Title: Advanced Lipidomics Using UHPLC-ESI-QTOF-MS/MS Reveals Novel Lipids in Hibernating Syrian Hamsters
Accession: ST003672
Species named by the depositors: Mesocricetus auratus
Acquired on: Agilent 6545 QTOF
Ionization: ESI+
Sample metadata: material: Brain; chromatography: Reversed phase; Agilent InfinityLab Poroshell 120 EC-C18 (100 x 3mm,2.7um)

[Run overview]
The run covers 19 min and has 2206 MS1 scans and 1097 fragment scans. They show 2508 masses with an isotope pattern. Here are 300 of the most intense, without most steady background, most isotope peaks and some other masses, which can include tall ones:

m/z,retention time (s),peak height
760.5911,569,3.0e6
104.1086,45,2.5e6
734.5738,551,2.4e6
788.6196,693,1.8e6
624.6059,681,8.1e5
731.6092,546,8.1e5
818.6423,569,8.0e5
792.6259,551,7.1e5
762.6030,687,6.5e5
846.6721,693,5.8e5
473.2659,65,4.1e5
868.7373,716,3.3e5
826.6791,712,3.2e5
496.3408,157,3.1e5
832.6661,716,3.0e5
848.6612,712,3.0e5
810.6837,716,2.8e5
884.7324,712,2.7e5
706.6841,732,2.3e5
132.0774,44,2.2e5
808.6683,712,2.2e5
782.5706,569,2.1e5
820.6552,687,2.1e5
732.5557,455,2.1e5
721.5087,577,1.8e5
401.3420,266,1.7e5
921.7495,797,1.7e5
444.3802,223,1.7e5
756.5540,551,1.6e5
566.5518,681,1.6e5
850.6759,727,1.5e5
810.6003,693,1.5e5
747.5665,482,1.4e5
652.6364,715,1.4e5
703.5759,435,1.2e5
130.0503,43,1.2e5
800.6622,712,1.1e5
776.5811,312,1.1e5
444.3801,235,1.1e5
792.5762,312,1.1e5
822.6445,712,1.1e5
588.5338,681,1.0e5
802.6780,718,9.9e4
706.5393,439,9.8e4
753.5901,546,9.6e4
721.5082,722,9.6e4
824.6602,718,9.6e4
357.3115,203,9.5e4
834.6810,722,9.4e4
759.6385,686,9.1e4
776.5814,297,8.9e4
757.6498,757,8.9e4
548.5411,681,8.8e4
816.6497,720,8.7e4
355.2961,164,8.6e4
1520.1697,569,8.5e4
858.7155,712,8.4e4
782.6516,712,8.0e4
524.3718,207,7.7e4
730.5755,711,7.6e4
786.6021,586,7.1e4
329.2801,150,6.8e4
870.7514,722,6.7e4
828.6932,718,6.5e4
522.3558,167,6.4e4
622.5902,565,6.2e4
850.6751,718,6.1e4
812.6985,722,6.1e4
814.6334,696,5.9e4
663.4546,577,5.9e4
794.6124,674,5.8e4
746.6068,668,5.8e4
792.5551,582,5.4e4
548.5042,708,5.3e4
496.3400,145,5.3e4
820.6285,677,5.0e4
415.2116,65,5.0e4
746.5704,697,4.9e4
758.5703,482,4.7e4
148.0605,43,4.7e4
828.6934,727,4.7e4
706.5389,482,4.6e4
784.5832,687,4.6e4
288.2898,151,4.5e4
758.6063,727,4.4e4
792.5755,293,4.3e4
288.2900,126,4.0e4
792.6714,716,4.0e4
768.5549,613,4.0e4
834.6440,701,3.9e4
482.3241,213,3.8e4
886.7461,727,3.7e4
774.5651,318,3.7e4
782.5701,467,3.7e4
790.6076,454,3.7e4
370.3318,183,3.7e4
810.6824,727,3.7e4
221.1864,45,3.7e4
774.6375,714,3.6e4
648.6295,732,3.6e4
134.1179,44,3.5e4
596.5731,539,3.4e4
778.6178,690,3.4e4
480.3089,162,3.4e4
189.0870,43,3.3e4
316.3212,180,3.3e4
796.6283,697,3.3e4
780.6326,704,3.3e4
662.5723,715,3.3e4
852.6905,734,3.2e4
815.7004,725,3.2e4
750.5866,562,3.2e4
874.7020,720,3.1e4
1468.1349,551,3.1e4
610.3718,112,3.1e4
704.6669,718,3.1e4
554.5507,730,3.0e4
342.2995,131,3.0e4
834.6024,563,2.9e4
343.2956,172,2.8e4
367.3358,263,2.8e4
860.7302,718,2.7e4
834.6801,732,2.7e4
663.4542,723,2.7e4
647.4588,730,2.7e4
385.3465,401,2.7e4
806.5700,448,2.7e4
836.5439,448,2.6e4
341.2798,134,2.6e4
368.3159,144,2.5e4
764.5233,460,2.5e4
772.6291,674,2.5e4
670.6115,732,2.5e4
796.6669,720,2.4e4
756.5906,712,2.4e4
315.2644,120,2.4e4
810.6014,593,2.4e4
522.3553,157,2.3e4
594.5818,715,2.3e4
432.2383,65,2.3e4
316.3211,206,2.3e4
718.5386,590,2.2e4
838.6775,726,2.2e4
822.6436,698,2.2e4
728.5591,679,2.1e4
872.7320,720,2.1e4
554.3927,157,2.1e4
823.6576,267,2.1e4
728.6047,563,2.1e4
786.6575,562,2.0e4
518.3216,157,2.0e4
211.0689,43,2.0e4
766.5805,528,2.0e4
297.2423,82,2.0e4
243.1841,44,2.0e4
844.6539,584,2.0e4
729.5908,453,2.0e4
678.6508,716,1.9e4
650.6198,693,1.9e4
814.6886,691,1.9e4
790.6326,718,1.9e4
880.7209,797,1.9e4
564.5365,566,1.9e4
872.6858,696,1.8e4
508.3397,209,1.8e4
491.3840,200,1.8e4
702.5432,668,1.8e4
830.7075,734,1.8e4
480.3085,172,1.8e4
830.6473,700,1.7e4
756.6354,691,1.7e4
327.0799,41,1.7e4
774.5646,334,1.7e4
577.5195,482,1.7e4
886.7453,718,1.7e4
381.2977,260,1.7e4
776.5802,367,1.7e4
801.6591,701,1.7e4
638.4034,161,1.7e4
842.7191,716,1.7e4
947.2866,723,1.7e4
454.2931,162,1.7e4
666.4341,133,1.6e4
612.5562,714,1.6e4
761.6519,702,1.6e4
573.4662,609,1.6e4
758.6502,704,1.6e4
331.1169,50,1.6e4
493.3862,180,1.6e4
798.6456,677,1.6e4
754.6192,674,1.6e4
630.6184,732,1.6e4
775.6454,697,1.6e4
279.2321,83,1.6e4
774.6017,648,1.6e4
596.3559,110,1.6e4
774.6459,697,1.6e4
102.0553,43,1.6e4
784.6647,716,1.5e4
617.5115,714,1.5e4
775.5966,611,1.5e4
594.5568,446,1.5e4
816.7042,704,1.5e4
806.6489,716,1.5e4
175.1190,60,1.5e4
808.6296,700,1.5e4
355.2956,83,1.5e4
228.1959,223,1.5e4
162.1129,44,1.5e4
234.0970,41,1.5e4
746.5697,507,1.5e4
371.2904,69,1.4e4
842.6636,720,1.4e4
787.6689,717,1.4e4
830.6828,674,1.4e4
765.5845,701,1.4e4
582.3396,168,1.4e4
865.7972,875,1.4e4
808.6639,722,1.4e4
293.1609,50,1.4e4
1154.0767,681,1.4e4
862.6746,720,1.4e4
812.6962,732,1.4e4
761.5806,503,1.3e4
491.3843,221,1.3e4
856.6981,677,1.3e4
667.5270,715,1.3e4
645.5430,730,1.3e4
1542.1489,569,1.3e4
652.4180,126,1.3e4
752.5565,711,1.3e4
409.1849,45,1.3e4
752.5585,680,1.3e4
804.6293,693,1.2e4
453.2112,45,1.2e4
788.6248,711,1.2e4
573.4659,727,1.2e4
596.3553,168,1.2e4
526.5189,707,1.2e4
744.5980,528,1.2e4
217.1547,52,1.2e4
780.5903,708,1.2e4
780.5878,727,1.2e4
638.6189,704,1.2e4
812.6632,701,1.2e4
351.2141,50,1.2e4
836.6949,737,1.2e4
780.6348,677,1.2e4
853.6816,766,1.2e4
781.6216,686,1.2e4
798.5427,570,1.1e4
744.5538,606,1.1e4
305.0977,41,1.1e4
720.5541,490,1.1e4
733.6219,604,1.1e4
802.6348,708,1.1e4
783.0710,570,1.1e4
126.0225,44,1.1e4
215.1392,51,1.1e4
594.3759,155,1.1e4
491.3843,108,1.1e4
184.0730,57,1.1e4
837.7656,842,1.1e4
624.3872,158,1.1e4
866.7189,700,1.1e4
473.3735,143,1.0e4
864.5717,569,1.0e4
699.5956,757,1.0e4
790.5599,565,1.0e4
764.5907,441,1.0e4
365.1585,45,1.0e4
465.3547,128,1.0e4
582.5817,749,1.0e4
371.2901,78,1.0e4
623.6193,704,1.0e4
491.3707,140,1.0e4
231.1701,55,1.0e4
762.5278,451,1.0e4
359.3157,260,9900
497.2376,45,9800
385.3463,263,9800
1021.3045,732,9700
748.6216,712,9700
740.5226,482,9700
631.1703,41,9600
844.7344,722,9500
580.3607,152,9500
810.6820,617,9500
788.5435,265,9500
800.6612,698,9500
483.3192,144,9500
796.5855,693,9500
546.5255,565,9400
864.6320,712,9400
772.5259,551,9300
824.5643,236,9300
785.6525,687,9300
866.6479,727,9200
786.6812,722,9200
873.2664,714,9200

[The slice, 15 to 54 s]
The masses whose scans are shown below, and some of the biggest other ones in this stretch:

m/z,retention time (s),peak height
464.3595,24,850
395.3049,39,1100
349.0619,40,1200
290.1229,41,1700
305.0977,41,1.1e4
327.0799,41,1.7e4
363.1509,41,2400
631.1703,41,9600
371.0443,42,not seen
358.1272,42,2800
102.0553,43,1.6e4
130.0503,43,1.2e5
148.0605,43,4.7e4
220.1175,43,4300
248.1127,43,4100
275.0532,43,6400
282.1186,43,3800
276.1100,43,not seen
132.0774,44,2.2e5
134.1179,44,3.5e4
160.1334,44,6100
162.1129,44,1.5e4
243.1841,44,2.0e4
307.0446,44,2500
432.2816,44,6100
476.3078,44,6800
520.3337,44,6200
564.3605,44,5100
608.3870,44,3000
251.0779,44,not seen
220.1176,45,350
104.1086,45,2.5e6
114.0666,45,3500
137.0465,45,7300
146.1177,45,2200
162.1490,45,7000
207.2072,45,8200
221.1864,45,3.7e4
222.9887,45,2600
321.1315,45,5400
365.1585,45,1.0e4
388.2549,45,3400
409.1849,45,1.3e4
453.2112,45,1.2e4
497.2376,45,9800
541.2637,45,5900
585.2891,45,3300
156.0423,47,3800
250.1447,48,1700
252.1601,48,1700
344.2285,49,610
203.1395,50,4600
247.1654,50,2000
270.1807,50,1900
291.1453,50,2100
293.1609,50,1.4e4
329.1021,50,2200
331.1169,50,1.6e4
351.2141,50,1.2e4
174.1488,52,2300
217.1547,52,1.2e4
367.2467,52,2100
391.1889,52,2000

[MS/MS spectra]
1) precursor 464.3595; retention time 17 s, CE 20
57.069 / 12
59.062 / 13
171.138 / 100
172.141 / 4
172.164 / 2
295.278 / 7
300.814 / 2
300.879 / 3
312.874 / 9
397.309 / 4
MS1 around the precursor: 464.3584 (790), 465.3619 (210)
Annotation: Ion formula probably C24H50NO7+. The call may need more than this one scan. Confidence 0.65.
Peaks:
171.138: C10H19O2+
57.069: C4H9+
Possible structures for C24H46O7 [M+NH4]+ (probability):
Tetraethylene glycol di(2-ethylhexanoate), CCCCC(CC)C(=O)OCCOCCOCCOCCOC(=O)C(CC)CCCC, p=42%
2-[2-[2-(2-octanoyloxyethoxy)ethoxy]ethoxy]ethyl octanoate, CCCCCCCC(=O)OCCOCCOCCOCCOC(=O)CCCCCCC, p=3%
not listed, p=55%

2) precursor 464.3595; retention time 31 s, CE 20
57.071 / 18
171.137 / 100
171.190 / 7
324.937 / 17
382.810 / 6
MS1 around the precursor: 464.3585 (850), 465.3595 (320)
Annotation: [M+NH4]+ of C24H46O7; a weak lead is Tetraethylene glycol di(2-ethylhexanoate), CCCCC(CC)C(=O)OCCOCCOCCOCCOC(=O)C(CC)CCCC or something close to it. Confidence 0.62.
Peaks:
171.137: C10H19O2+
57.071: C4H9+
Possible structures for C24H46O7 [M+NH4]+ (probability):
Tetraethylene glycol di(2-ethylhexanoate), CCCCC(CC)C(=O)OCCOCCOCCOCCOC(=O)C(CC)CCCC, p=36%
CC(C)CCCCC(=O)OCCOCCOCCOCCOC(=O)CCCCC(C)C, p=9%
CCCCCCCC(=O)OCCOCCOCCOCCOC(=O)C(CC)CCCC, p=7%
2-[2-[2-(2-octanoyloxyethoxy)ethoxy]ethoxy]ethyl octanoate, CCCCCCCC(=O)OCCOCCOCCOCCOC(=O)CCCCCCC, p=5%
not listed, p=43%

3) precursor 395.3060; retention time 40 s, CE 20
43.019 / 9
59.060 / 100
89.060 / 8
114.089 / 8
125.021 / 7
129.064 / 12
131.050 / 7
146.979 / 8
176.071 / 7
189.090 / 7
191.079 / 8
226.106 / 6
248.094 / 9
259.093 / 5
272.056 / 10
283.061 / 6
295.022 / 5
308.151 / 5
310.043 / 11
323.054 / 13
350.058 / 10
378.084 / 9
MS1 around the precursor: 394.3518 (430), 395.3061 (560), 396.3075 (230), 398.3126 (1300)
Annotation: Small ions: 89.060 C4H9O2+, 59.060 C2H7N2+, 43.019 C2H3O+. No formula scored well. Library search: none.

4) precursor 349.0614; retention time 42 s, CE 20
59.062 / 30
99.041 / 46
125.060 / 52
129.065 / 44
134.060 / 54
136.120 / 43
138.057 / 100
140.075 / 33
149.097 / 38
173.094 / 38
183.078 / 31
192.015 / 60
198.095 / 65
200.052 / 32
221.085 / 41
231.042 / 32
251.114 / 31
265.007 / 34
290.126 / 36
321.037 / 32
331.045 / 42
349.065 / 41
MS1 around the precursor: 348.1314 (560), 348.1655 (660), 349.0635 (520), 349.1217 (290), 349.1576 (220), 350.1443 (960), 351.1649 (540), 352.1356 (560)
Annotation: Small ions: 59.062 C2H7N2+. No formula scored well. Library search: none.

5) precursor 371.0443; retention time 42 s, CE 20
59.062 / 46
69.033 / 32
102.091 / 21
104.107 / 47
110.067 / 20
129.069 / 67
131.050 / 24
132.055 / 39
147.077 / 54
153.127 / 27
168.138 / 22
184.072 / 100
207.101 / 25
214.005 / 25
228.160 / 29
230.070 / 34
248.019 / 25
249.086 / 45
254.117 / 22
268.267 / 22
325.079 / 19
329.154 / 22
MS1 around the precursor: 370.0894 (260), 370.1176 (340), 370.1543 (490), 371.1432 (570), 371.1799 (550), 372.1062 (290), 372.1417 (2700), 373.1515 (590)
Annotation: Small ions: 104.107 C5H14NO+, 59.062 C2H7N2+. No formula scored well. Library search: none.

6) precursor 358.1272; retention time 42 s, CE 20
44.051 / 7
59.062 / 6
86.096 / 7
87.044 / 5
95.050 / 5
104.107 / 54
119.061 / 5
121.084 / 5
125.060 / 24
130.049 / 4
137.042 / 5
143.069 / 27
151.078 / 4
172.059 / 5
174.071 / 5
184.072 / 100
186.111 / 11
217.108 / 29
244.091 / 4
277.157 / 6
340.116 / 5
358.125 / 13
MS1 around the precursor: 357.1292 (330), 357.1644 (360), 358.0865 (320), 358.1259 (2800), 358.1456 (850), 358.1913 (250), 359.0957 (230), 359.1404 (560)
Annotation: Ion formula probably C12H25NO9P+. Confidence 0.57. Class: Glycerophospholipids.
Peaks:
358.125: precursor
340.116: C12H23NO8P+ (loss of H2O)
244.091: C7H19NO6P+ (loss of C5H6O3)
217.108: C10H17O5+ (loss of C2H8NO4P)
186.111: C9H16NO3+ (loss of C3H9O6P)
184.072: C5H15NO4P+ (loss of C7H10O5)
172.059: C7H10NO4+
143.069: C7H11O3+
137.042: C4H9O5+
130.049: C5H8NO3+
125.060: C7H9O2+
121.084: C5H13O3+
104.107: C5H14NO+
95.050: C6H7O+
87.044: C4H7O2+
86.096: C5H12N+
44.051: C2H6N+

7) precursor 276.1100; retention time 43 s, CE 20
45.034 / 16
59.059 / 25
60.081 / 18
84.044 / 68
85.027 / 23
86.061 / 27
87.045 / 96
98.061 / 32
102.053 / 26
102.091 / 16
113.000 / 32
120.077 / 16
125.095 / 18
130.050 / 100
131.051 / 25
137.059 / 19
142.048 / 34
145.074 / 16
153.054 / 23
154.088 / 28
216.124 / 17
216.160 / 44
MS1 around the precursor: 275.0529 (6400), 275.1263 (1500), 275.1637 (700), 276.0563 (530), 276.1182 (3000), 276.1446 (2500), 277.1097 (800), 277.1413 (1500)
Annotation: Mass differences fit C6H10O4 to 130.050. Small ions: 102.053 C4H8NO2+, 87.045 C4H7O2+, 86.061 C4H8NO+, 60.081 C3H10N+, 59.059 C2H7N2+, 45.034 C2H5O+. Formula candidates: C12H14N5O3+, score 0.45. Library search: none.

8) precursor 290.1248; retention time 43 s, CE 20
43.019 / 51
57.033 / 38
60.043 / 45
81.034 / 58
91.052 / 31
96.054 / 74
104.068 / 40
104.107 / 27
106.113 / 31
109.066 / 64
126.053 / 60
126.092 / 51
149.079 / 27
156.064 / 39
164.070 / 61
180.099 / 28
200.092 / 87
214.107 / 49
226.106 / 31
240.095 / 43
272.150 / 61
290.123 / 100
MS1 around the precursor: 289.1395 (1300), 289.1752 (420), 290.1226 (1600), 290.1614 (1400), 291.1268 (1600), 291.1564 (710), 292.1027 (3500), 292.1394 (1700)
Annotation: Mass differences fit CH2O2 + H2O to 226.106. Small ions: 104.107 C5H14NO+, 60.043 C2H6NO+, 57.033 C3H5O+, 43.019 C2H3O+. No formula scored well. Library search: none.

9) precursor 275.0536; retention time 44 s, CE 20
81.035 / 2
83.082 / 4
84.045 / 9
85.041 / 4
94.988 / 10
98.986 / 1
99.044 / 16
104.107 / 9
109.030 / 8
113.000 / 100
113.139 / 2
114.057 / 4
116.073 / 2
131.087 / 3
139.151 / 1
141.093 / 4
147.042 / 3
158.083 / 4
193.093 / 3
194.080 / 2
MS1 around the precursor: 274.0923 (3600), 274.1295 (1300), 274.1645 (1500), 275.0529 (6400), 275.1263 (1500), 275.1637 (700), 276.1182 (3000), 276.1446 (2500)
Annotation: Mass differences fit C6H10O5 to 113.000. Small ions: 84.045 C4H6NO+. No formula scored well. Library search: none.

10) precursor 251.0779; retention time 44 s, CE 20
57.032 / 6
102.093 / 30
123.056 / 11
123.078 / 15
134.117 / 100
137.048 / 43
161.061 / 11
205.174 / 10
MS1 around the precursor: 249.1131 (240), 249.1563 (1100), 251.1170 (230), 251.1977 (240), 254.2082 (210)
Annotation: Small ions: 134.117 C6H16NO2+, 57.032 C3H5O+. Formula candidates: C8H16N2O5P+, score 0.11. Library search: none.

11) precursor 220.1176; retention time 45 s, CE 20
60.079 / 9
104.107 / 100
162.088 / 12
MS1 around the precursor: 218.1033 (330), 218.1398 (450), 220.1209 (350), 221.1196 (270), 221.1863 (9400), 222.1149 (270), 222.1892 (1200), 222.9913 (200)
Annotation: Ion formula probably C9H18NO5+. Confidence 0.85.
Peaks:
104.107: C5H14NO+ (loss of C4H4O4)

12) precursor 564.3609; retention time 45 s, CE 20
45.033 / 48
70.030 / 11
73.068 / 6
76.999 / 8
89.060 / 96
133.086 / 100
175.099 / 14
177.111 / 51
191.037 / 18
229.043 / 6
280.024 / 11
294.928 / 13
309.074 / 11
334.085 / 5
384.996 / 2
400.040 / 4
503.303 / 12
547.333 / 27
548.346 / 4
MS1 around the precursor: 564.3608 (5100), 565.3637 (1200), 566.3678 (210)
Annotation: The ion is C24H54NO13+. Confidence 1.00. Class: Organooxygen compounds.
Peaks:
547.333: C24H51O13+ (loss of NH3)
503.303: C22H47O12+ (loss of C2H7NO)
177.111: C8H17O4+
133.086: C6H13O3+
89.060: C4H9O2+
45.033: C2H5O+

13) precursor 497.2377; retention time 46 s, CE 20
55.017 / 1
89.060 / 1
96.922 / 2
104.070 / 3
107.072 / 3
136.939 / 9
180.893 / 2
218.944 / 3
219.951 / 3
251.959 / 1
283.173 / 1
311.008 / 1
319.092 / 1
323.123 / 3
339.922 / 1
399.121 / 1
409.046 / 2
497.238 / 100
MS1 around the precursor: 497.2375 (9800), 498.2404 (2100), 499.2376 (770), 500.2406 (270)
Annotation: Small ions: 104.070 C4H10NO2+, 89.060 C4H9O2+, 55.017 C3H3O+. No formula scored well. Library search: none.

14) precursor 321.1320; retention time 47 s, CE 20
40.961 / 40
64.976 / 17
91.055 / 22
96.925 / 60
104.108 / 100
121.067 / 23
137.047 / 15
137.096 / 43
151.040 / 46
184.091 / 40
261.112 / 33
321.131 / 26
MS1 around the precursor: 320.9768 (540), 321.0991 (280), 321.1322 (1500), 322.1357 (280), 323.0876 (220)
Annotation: Mass differences fit C2H4O2 to 261.112. Small ions: 104.108 C5H14NO+. No formula scored well. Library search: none.

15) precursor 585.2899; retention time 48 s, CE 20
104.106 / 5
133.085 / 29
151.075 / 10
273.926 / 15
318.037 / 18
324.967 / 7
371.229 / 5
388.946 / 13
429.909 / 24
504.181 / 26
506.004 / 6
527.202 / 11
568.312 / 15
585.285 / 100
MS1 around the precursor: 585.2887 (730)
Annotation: The ion is C24H50KO13+. Another ion of the same compound would help confirm this.

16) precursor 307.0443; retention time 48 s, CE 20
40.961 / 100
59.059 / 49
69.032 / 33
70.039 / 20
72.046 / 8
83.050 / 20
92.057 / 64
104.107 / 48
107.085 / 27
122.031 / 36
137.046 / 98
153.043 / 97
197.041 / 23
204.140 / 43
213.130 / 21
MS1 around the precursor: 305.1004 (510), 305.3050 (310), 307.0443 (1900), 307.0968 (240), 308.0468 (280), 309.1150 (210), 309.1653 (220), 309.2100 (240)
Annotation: Small ions: 104.107 C5H14NO+, 72.046 C3H6NO+, 59.059 C2H7N2+. No formula scored well. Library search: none.

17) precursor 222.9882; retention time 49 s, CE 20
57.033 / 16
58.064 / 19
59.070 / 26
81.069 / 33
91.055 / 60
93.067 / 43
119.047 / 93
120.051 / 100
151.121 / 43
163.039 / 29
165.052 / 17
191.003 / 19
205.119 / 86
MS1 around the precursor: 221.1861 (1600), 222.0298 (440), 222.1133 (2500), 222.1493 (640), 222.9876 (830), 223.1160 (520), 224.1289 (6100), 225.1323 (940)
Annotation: Small ions: 57.033 C3H5O+. No formula scored well. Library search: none.

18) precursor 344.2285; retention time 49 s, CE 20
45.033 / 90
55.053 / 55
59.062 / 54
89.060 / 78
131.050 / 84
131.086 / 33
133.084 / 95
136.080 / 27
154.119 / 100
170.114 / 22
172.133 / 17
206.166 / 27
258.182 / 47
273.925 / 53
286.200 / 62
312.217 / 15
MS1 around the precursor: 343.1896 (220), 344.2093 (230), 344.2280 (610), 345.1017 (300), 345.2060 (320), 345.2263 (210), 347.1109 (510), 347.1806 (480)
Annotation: Small ions: 89.060 C4H9O2+, 59.062 C2H7N2+, 55.053 C4H7+, 45.033 C2H5O+. No formula scored well. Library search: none.

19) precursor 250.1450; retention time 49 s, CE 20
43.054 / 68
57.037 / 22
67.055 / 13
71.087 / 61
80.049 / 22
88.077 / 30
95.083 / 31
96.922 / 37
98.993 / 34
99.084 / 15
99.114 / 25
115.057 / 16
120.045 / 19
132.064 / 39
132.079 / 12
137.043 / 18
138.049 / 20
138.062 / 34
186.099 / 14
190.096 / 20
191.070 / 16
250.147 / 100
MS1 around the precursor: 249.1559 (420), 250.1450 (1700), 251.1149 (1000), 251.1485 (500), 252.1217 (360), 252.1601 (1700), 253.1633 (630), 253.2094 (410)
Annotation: Mass differences fit C3H9N to 191.070. Formula candidates: C14H20NO3+, score 0.52; C11H24NO3S+, score 0.10. The first would be C14H19NO3 as [M+H]+. If C14H20NO3+: fragments: 191.070 C11H11O3+, 132.079 C9H10N+, 132.064 C5H10NO3+, 120.045 C7H6NO+, 88.077 C4H10NO+, 80.049 C5H6N+, 71.087 C5H11+, 67.055 C5H7+, 43.054 C3H7+. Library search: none.

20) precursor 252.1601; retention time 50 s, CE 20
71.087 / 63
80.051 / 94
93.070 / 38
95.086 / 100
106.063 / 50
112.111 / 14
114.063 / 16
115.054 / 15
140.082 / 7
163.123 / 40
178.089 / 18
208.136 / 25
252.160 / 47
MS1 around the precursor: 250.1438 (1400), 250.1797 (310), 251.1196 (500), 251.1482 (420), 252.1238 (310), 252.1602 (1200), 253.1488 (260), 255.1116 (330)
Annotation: Formula candidates: C14H22NO3+, score 0.74. The first would be C14H21NO3 as [M+H]+. If C14H22NO3+: fragment formulas: 115.054 C9H7+, 112.111 C7H14N+, 95.086 C7H11+, 93.070 C7H9+, 80.051 C5H6N+, 71.087 C5H11+. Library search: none.

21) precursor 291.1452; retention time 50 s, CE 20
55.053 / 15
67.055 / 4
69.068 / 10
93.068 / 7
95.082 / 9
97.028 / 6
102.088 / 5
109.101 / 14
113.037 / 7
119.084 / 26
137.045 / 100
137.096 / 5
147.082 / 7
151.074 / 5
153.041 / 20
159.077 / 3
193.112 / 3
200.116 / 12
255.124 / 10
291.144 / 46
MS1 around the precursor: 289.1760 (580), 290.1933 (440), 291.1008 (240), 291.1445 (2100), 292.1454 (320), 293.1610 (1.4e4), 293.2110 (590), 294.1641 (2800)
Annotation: Small ions: 69.068 C5H9+, 55.053 C4H7+. Formula candidates: C14H19N4O3+, score 0.35. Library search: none.

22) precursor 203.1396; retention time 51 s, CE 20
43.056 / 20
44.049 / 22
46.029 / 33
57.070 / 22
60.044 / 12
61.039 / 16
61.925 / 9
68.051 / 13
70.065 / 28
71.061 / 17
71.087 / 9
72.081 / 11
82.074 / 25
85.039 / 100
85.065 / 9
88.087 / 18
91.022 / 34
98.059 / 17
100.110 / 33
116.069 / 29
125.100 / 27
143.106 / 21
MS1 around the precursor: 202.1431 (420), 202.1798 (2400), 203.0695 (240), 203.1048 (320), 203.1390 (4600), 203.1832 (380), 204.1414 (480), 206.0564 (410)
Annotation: Ion formula probably C9H19N2O3+. The call may need more than this one scan. Confidence 0.60.
Peaks:
143.106: C8H15O2+ (loss of CH4N2O)
116.069: C5H10NO2+ (loss of C4H9NO)
98.059: C5H8NO+ (loss of C4H11NO2)
85.065: C5H9O+ (loss of C4H10N2O2)
85.039: C3H5N2O+ (loss of C6H14O2)
72.081: C4H10N+ (loss of C5H9NO3)
71.087: C5H11+ (loss of C4H8N2O3)
71.061: C3H7N2+ (loss of C6H12O3)
70.065: C4H8N+ (loss of C5H11NO3)
68.051: C4H6N+ (loss of C5H13NO3)
60.044: C2H6NO+ (loss of C7H13NO2)
57.070: C4H9+ (loss of C5H10N2O3)
46.029: CH4NO+ (loss of C8H15NO2)
44.049: C2H6N+ (loss of C7H13NO3)
43.056: C3H7+ (loss of C6H12N2O3)

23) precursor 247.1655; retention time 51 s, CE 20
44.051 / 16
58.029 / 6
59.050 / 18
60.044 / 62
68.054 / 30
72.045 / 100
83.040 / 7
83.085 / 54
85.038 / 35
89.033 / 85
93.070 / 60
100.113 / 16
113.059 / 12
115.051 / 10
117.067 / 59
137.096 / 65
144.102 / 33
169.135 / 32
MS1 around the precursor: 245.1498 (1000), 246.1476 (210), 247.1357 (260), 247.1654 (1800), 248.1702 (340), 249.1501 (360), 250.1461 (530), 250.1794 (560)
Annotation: Formula candidates: C11H23N2O4+, score 0.82. If C11H23N2O4+: fragment formulas: 169.135 C9H17N2O+, 144.102 C7H14NO2+, 137.096 C9H13O+, 117.067 C4H9N2O2+, 115.051 C4H7N2O2+, 113.059 C6H9O2+, 100.113 C6H14N+, 93.070 C7H9+, 89.033 C2H5N2O2+, 85.038 C3H5N2O+, 83.085 C6H11+, 72.045 C3H6NO+, 60.044 C2H6NO+, 59.050 C3H7O+, 58.029 C2H4NO+, 44.051 C2H6N+. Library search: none.

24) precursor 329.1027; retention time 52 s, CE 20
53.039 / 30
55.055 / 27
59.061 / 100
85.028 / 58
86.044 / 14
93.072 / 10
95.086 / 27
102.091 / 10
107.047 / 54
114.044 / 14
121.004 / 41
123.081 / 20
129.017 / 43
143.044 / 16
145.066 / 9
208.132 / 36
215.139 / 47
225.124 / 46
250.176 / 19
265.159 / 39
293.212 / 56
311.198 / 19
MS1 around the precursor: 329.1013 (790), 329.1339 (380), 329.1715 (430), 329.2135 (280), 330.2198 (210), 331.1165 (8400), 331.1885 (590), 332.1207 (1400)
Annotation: Small ions: 59.061 C2H7N2+, 55.055 C4H7+, 53.039 C4H5+. No formula scored well. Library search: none. The spectrum may be mixed.

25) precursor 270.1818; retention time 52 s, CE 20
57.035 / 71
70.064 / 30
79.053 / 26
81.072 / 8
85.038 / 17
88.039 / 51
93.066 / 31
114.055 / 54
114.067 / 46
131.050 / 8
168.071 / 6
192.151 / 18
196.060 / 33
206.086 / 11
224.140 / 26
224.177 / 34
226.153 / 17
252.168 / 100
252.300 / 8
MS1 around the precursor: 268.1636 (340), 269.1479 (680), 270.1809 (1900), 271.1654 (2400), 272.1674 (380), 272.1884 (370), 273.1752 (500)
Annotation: Mass differences fit CH2O2 to 224.177, C2H6O to 224.140. Small ions: 114.055 C5H8NO2+, 88.039 C3H6NO2+, 85.038 C3H5N2O+, 70.064 C4H8N+. No formula scored well. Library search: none.

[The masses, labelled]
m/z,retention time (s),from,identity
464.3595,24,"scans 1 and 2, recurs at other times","tentatively Tetraethylene glycol di(2-ethylhexanoate) or an isomer, C24H46O7 [M+NH4]+, usually a lab contaminant (perhaps background, or a peak's tail)"
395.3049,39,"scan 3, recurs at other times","unlabelled (perhaps background, or a peak's tail)"
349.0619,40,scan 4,unlabelled
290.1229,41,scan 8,unlabelled
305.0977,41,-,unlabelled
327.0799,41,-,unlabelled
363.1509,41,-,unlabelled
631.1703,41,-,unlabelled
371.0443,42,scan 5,unlabelled
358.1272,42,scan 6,tentatively C12H25NO9P+
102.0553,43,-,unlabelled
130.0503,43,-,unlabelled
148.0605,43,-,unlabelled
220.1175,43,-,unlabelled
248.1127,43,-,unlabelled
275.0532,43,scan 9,unlabelled
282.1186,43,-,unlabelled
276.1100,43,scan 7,unlabelled
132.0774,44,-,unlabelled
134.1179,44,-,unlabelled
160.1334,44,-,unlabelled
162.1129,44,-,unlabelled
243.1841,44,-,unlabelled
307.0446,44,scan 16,unlabelled
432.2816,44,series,"likely a PEG-type polymer or detergent, one of a series 44.026 Da apart in neutral mass"
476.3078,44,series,"likely a PEG-type polymer or detergent, one of a series 44.026 Da apart in neutral mass"
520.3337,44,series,"likely a PEG-type polymer or detergent, one of a series 44.026 Da apart in neutral mass"
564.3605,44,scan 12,"C24H54NO13+, in a PEG-type series, so probably a contaminant"
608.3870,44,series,"likely a PEG-type polymer or detergent, one of a series 44.026 Da apart in neutral mass"
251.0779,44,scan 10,unlabelled
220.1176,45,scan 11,tentatively C9H18NO5+
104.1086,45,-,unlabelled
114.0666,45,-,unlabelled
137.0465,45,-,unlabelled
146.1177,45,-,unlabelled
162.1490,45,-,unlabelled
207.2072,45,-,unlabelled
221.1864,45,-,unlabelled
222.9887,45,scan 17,unlabelled
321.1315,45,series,"likely a PEG-type polymer or detergent, one of a series 44.026 Da apart in neutral mass"
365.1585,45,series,"likely a PEG-type polymer or detergent, one of a series 44.026 Da apart in neutral mass"
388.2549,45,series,"likely a PEG-type polymer or detergent, one of a series 44.026 Da apart in neutral mass"
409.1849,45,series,"likely a PEG-type polymer or detergent, one of a series 44.026 Da apart in neutral mass"
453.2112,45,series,"likely a PEG-type polymer or detergent, one of a series 44.026 Da apart in neutral mass"
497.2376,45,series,"likely a PEG-type polymer or detergent, one of a series 44.026 Da apart in neutral mass"
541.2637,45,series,"likely a PEG-type polymer or detergent, one of a series 44.026 Da apart in neutral mass"
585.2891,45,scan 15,"probably C24H50KO13+, in a PEG-type series, so probably a contaminant"
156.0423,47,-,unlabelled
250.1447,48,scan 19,unlabelled
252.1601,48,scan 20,unlabelled
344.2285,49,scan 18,unlabelled
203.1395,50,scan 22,tentatively C9H19N2O3+
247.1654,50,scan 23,unlabelled
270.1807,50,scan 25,unlabelled
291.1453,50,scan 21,unlabelled
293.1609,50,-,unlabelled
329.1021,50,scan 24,unlabelled
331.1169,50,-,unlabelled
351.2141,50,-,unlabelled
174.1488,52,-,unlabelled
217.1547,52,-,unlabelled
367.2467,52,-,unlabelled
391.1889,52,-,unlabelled